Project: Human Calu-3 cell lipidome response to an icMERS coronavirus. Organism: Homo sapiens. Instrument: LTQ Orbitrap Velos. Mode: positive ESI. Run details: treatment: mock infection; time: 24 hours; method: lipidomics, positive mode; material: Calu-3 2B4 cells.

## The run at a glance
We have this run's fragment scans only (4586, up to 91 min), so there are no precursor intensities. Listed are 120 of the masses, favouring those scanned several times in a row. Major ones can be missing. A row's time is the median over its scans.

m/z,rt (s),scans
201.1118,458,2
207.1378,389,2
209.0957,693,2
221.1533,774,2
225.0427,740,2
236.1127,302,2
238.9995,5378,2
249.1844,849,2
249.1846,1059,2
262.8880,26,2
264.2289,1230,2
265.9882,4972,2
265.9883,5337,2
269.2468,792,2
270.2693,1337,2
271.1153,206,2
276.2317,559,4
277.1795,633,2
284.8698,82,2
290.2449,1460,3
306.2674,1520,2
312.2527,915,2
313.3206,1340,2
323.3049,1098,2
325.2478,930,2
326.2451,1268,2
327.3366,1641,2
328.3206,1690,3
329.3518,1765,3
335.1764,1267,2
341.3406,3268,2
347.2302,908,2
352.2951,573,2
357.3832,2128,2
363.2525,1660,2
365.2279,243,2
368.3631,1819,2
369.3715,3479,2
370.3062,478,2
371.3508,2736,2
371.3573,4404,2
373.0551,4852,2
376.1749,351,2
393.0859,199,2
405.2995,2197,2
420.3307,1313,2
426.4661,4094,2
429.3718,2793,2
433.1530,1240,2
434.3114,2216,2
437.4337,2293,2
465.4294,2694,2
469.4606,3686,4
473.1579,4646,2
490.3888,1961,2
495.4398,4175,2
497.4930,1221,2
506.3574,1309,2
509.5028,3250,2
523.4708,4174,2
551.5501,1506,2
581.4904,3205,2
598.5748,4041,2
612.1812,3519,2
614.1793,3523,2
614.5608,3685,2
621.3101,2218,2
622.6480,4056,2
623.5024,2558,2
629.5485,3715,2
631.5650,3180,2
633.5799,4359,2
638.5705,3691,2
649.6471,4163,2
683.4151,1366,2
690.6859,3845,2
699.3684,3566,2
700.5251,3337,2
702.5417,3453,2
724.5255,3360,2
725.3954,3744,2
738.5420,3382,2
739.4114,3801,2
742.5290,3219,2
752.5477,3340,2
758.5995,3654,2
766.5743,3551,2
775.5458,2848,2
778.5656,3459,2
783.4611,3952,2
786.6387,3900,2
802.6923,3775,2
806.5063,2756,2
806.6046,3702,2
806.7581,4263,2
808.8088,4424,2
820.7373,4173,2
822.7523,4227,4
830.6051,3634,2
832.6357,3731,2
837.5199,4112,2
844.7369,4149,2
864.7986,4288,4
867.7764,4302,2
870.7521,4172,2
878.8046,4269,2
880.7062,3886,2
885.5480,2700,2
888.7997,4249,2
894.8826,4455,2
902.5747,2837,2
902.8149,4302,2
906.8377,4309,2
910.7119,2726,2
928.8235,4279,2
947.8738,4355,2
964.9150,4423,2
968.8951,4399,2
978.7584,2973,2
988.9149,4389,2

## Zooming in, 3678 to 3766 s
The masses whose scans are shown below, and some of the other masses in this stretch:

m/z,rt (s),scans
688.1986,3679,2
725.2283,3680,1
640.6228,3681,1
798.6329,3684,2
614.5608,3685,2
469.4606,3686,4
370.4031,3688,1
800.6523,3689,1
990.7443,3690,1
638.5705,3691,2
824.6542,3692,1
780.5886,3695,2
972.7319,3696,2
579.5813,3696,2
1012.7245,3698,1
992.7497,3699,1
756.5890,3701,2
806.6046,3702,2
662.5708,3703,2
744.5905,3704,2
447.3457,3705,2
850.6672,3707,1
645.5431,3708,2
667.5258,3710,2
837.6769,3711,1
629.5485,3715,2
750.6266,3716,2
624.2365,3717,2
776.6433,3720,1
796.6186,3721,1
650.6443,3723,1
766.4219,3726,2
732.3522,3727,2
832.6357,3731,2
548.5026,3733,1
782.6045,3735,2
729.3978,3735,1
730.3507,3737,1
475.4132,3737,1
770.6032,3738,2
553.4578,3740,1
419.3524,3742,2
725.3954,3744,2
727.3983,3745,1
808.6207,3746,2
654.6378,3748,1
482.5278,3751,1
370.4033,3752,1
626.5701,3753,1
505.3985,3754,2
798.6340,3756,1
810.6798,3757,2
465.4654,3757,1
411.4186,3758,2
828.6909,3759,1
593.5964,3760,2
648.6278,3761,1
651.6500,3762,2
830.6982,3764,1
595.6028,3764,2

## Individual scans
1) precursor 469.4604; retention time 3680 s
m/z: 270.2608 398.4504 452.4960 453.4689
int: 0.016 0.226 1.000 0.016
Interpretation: Best ion formula, uncertain: C30H61O3+. A better scan would help confirm this. Much of the strong signal is not assigned to this ion.

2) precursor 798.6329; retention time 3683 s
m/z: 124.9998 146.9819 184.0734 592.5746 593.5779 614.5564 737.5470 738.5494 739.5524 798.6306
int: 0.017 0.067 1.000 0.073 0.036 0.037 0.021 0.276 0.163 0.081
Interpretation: A weak lead: PC O-38:3, C46H88NO7P, [M+H]+. A better scan would help confirm this.
Assigned peaks: 184.0734 C5H15NO4P+; 798.6306 precursor

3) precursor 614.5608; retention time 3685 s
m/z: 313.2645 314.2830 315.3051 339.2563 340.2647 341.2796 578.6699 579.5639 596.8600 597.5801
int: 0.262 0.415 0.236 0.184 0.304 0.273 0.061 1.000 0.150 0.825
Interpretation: Best ion formula, uncertain: C37H74NO5+. The selected precursor is its M+2 isotope peak.

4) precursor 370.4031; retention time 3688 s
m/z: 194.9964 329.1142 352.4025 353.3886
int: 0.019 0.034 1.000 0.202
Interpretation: The ion is C24H52NO+. A better scan would help confirm this. Much of the strong signal is not assigned to this ion.

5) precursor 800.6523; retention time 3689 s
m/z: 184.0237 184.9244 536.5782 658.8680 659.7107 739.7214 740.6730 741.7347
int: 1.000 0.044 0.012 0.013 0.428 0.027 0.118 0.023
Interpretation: Best ion formula, uncertain: C46H91NO7P+. A better scan would help confirm this.

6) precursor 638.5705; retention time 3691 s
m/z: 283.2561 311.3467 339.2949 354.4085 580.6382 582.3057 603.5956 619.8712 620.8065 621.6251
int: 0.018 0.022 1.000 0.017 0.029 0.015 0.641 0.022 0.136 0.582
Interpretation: The ion is C39H76NO5+. A better scan would help confirm this. Much of the strong signal is not assigned to this ion.

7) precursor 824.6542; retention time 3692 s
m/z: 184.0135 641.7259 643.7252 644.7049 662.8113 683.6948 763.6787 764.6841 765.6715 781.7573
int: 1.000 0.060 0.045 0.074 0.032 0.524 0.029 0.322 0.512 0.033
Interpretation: Probably PC O-40:4, C48H90NO7P, as [M+H]+. A better scan would help confirm this.
Assigned peaks: 644.7049 C45H90N+; 683.6948 C47H89NO+•

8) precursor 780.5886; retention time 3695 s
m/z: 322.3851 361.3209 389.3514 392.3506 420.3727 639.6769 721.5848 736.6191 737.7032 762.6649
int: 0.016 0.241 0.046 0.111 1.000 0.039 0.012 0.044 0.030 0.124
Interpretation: The ion is C45H83NO7P+. Class: Glycerophospholipids. A better scan would help confirm this.
Assigned peaks: 392.3506 C25H46NO2+

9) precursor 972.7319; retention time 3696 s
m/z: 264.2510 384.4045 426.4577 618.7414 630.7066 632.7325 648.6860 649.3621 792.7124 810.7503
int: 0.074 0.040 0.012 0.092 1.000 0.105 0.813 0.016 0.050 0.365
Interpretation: The ion is C54H102NO13+. A better scan would help confirm this.

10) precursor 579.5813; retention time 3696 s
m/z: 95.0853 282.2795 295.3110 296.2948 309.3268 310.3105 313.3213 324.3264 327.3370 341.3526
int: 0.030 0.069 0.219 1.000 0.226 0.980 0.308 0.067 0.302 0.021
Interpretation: Likely N-[2-(heptadecanoylamino)ethyl]octadecanamide, CCCCCCCCCCCCCCCCCC(=O)NCCNC(=O)CCCCCCCCCCCCCCCC or a close isomer (C37H74N2O2, [M+H]+). Class: Fatty Acyls.
Assigned peaks: 282.2795 C18H36NO+; 295.3110 C19H39N2+; 296.2948 C19H38NO+; 309.3268 C20H41N2+; 310.3105 C20H40NO+; 313.3213 C19H41N2O+; 324.3264 C21H42NO+; 327.3370 C20H43N2O+

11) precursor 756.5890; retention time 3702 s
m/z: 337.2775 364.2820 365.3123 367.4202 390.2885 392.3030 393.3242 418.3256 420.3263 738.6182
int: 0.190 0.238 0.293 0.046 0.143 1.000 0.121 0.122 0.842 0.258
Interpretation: Best ion formula, uncertain: C43H83NO7P+.

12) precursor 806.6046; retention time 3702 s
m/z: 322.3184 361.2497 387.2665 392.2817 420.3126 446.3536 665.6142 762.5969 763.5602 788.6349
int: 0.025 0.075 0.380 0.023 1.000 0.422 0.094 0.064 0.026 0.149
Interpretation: The ion is C47H85NO7P+. A better scan would help confirm this.

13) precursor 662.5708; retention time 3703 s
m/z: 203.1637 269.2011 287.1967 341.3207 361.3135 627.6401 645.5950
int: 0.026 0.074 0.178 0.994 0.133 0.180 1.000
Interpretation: Best ion formula, uncertain: C41H76NO5+. Much of the strong signal is not assigned to this ion.

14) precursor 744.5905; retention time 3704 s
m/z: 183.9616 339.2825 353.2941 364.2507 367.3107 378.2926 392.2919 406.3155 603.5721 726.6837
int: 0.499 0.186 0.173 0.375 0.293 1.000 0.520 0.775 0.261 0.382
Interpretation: Best ion formula, uncertain: C42H83NO7P+.

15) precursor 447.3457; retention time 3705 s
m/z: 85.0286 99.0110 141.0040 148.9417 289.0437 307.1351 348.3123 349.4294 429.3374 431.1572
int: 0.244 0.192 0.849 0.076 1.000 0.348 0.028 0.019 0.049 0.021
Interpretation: Best ion formula, uncertain: C28H47O4+. Much of the strong signal is not assigned to this ion.

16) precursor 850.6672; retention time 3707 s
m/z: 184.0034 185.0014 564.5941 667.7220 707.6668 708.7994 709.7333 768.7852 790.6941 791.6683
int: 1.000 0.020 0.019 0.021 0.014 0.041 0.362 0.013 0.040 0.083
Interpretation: Likely formula C50H92NO7P ([M+H]+, ion C50H93NO7P+). A better scan would help confirm this.
Assigned peaks: 791.6683 C49H92O5P+

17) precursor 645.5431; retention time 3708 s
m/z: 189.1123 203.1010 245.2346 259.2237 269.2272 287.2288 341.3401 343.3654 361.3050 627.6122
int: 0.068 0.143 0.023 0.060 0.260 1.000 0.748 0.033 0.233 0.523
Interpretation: Best ion formula, uncertain: C41H73O5+. A better scan would help confirm this. Much of the strong signal is not assigned to this ion.

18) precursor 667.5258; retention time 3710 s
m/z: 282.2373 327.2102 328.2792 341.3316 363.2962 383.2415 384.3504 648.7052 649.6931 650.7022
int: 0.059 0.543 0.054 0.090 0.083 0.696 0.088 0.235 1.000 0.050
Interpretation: The ion is C41H72NaO5+. A better scan would help confirm this.

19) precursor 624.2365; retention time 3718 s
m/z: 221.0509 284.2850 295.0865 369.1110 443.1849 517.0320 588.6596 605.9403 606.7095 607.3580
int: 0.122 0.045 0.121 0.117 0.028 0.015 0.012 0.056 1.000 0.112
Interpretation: Likely siloxane background ion. A better scan would help confirm this.

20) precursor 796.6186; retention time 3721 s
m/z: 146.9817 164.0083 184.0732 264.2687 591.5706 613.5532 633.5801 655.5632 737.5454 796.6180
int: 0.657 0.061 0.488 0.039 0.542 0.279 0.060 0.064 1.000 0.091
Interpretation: Best ion formula, uncertain: C44H88NNaO7P+. Class: Glycerophospholipids.
Assigned peaks: 146.9817 C2H5NaO4P+; 164.0083 C2H8NNaO4P+; 737.5454 C41H79NaO7P+; 796.6180 precursor

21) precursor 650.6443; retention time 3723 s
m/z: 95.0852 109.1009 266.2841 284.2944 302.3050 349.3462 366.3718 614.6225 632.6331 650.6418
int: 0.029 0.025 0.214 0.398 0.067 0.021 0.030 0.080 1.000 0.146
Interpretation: A weak lead: Cer 42:1;O2, C42H83NO3, [M+H]+.
Assigned peaks: 266.2841 C18H36N+; 284.2944 C18H38NO+; 302.3050 C18H40NO2+; 614.6225 C42H80NO+; 632.6331 C42H82NO2+; 650.6418 precursor

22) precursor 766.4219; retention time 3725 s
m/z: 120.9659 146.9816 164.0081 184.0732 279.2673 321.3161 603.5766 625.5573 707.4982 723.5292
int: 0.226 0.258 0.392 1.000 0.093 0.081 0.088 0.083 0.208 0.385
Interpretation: Unknown.

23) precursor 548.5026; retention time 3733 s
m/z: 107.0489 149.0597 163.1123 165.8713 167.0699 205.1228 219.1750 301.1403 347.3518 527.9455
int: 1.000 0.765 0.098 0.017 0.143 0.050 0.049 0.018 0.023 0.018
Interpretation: Likely Irganox 1076, CCCCCCCCCCCCCCCCCCOC(=O)CCc1cc(C(C)(C)C)c(O)c(C(C)(C)C)c1 or a close isomer (C35H62O3, [M+NH4]+). Class: Fatty Acyls.
Assigned peaks: 107.0489 C7H7O+; 149.0597 C9H9O2+; 163.1123 C11H15O+; 167.0699 C9H11O3+; 205.1228 C13H17O2+; 219.1750 C15H23O+

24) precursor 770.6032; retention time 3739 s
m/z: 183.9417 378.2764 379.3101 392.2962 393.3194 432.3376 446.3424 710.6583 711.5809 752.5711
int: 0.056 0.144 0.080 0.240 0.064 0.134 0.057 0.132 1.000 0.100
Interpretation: Best ion formula, uncertain: C44H85NO7P+. Much of the strong signal is not assigned to this ion.

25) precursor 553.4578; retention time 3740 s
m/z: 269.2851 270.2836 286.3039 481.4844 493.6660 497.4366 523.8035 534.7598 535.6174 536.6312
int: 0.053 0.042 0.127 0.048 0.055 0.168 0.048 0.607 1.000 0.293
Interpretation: Best ion formula, uncertain: C35H62NaO3+. This ion alone may not settle the call.

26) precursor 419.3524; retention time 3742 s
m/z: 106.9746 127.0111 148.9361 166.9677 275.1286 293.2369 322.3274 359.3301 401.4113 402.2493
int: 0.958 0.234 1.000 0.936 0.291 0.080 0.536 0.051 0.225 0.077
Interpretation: Best ion formula, uncertain: C27H47O3+. A better scan would help confirm this. Much of the strong signal is not assigned to this ion.

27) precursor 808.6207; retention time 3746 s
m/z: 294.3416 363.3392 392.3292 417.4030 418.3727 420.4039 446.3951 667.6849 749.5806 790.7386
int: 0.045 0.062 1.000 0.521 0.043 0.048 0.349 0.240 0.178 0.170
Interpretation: The ion is C47H87NO7P+. A better scan would help confirm this.

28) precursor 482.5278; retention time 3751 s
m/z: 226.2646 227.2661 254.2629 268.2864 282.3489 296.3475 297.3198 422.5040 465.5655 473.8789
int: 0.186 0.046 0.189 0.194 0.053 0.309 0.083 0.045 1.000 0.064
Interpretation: Best ion formula, uncertain: C32H68NO+. A better scan would help confirm this. Much of the strong signal is not assigned to this ion.

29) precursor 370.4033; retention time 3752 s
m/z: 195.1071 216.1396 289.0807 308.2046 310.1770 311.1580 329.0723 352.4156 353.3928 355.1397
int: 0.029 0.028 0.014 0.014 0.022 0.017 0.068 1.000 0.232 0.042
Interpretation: The ion is C24H52NO+. A better scan would help confirm this. Much of the strong signal is not assigned to this ion.

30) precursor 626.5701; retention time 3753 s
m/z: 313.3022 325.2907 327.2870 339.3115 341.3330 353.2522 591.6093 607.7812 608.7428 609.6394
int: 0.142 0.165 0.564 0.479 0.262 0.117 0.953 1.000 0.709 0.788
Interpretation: Best ion formula, uncertain: C38H76NO5+.

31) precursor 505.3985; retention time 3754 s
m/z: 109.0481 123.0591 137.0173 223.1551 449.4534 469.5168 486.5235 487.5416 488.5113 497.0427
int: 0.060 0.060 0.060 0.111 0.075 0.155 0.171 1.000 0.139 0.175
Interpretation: Best ion formula, uncertain: C30H53N2O4+. A better scan would help confirm this. Much of the strong signal is not assigned to this ion.

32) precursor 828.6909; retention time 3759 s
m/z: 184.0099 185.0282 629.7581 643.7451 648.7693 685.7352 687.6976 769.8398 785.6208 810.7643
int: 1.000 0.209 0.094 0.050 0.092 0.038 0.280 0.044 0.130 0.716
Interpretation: Best ion formula, uncertain: C48H94NO9+. A better scan would help confirm this.

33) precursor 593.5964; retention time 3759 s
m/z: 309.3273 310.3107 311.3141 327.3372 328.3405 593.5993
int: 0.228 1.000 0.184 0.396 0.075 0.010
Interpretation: Likely CCCCCCCCCCCCCCCCCC(=O)NCCNC(=O)CCCCCCCCCCCCCCCCC or a close isomer (C38H76N2O2, [M+H]+).
Assigned peaks: 309.3273 C20H41N2+; 310.3107 C20H40NO+; 327.3372 C20H43N2O+; 593.5993 precursor

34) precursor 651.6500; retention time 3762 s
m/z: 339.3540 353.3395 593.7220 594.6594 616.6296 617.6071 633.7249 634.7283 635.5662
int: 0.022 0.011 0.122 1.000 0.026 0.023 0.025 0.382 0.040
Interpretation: Likely inorganic or metal-containing ion. A better scan would help confirm this.

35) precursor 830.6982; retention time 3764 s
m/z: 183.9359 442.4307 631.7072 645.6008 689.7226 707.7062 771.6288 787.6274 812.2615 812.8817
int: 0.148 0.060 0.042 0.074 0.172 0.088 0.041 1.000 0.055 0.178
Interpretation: Best ion formula, uncertain: C48H97NO7P+. A better scan would help confirm this. Much of the strong signal is not assigned to this ion.

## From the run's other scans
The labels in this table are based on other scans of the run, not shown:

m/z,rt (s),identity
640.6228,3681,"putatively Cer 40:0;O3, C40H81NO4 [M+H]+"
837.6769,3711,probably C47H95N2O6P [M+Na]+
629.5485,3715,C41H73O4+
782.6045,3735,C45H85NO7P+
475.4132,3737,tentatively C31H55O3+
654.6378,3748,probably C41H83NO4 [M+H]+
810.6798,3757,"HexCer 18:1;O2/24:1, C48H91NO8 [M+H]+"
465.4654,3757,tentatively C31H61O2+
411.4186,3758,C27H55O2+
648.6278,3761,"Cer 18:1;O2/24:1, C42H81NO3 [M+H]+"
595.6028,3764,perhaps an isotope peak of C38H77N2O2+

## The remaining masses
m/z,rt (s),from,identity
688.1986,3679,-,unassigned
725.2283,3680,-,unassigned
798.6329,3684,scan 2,"tentatively PC O-38:3, C46H88NO7P [M+H]+"
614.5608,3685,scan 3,perhaps an isotope peak of C37H74NO5+
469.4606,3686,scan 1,tentatively C30H61O3+ (the spectrum may be mixed)
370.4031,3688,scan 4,probably C24H52NO+ (the spectrum may be mixed)
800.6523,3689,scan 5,tentatively C46H91NO7P+
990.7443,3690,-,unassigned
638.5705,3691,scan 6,probably C39H76NO5+ (the spectrum may be mixed)
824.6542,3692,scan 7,"likely PC O-40:4, C48H90NO7P [M+H]+"
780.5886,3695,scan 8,probably C45H83NO7P+
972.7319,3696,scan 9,probably C54H102NO13+
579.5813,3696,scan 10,"likely N-[2-(heptadecanoylamino)ethyl]octadecanamide or an isomer, C37H74N2O2 [M+H]+, usually a lab contaminant"
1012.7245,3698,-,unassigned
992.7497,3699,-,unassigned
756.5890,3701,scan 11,tentatively C43H83NO7P+
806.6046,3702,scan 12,probably C47H85NO7P+
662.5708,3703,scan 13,tentatively C41H76NO5+ (the spectrum may be mixed)
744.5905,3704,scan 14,tentatively C42H83NO7P+
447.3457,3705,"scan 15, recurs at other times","tentatively C28H47O4+ (the spectrum may be mixed) (perhaps background, or a peak's tail)"
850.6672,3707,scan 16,probably C50H92NO7P [M+H]+
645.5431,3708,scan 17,tentatively C41H73O5+ (the spectrum may be mixed)
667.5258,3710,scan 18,probably C41H72NaO5+
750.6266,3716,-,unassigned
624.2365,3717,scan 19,probably a siloxane background ion
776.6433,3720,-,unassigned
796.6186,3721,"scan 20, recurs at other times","tentatively C44H88NNaO7P+ (perhaps background, or a peak's tail)"
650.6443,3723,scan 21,"tentatively Cer 42:1;O2, C42H83NO3 [M+H]+"
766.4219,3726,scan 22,unassigned
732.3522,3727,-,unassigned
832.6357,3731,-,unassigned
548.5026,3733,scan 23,"likely Irganox 1076 or an isomer, C35H62O3 [M+NH4]+, usually a lab contaminant"
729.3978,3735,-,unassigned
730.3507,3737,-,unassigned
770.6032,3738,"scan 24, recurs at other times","tentatively C44H85NO7P+ (the spectrum may be mixed) (perhaps background, or a peak's tail)"
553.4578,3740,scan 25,tentatively C35H62NaO3+
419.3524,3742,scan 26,tentatively C27H47O3+ (the spectrum may be mixed)
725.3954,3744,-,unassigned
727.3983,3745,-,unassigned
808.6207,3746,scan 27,probably C47H87NO7P+
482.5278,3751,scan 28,tentatively C32H68NO+ (the spectrum may be mixed)
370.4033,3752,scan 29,probably C24H52NO+ (the spectrum may be mixed)
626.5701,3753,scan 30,tentatively C38H76NO5+
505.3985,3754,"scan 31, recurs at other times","tentatively C30H53N2O4+ (the spectrum may be mixed) (perhaps background, or a peak's tail)"
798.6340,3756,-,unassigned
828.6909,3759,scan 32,tentatively C48H94NO9+
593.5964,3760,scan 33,"likely CCCCCCCCCCCCCCCCCC(=O)NCCNC(=O)CCCCCCCCCCCCCCCCC or an isomer, C38H76N2O2 [M+H]+, usually a lab contaminant"
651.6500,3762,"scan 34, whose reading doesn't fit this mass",unassigned
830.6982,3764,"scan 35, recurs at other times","tentatively C48H97NO7P+ (the spectrum may be mixed) (perhaps background, or a peak's tail)"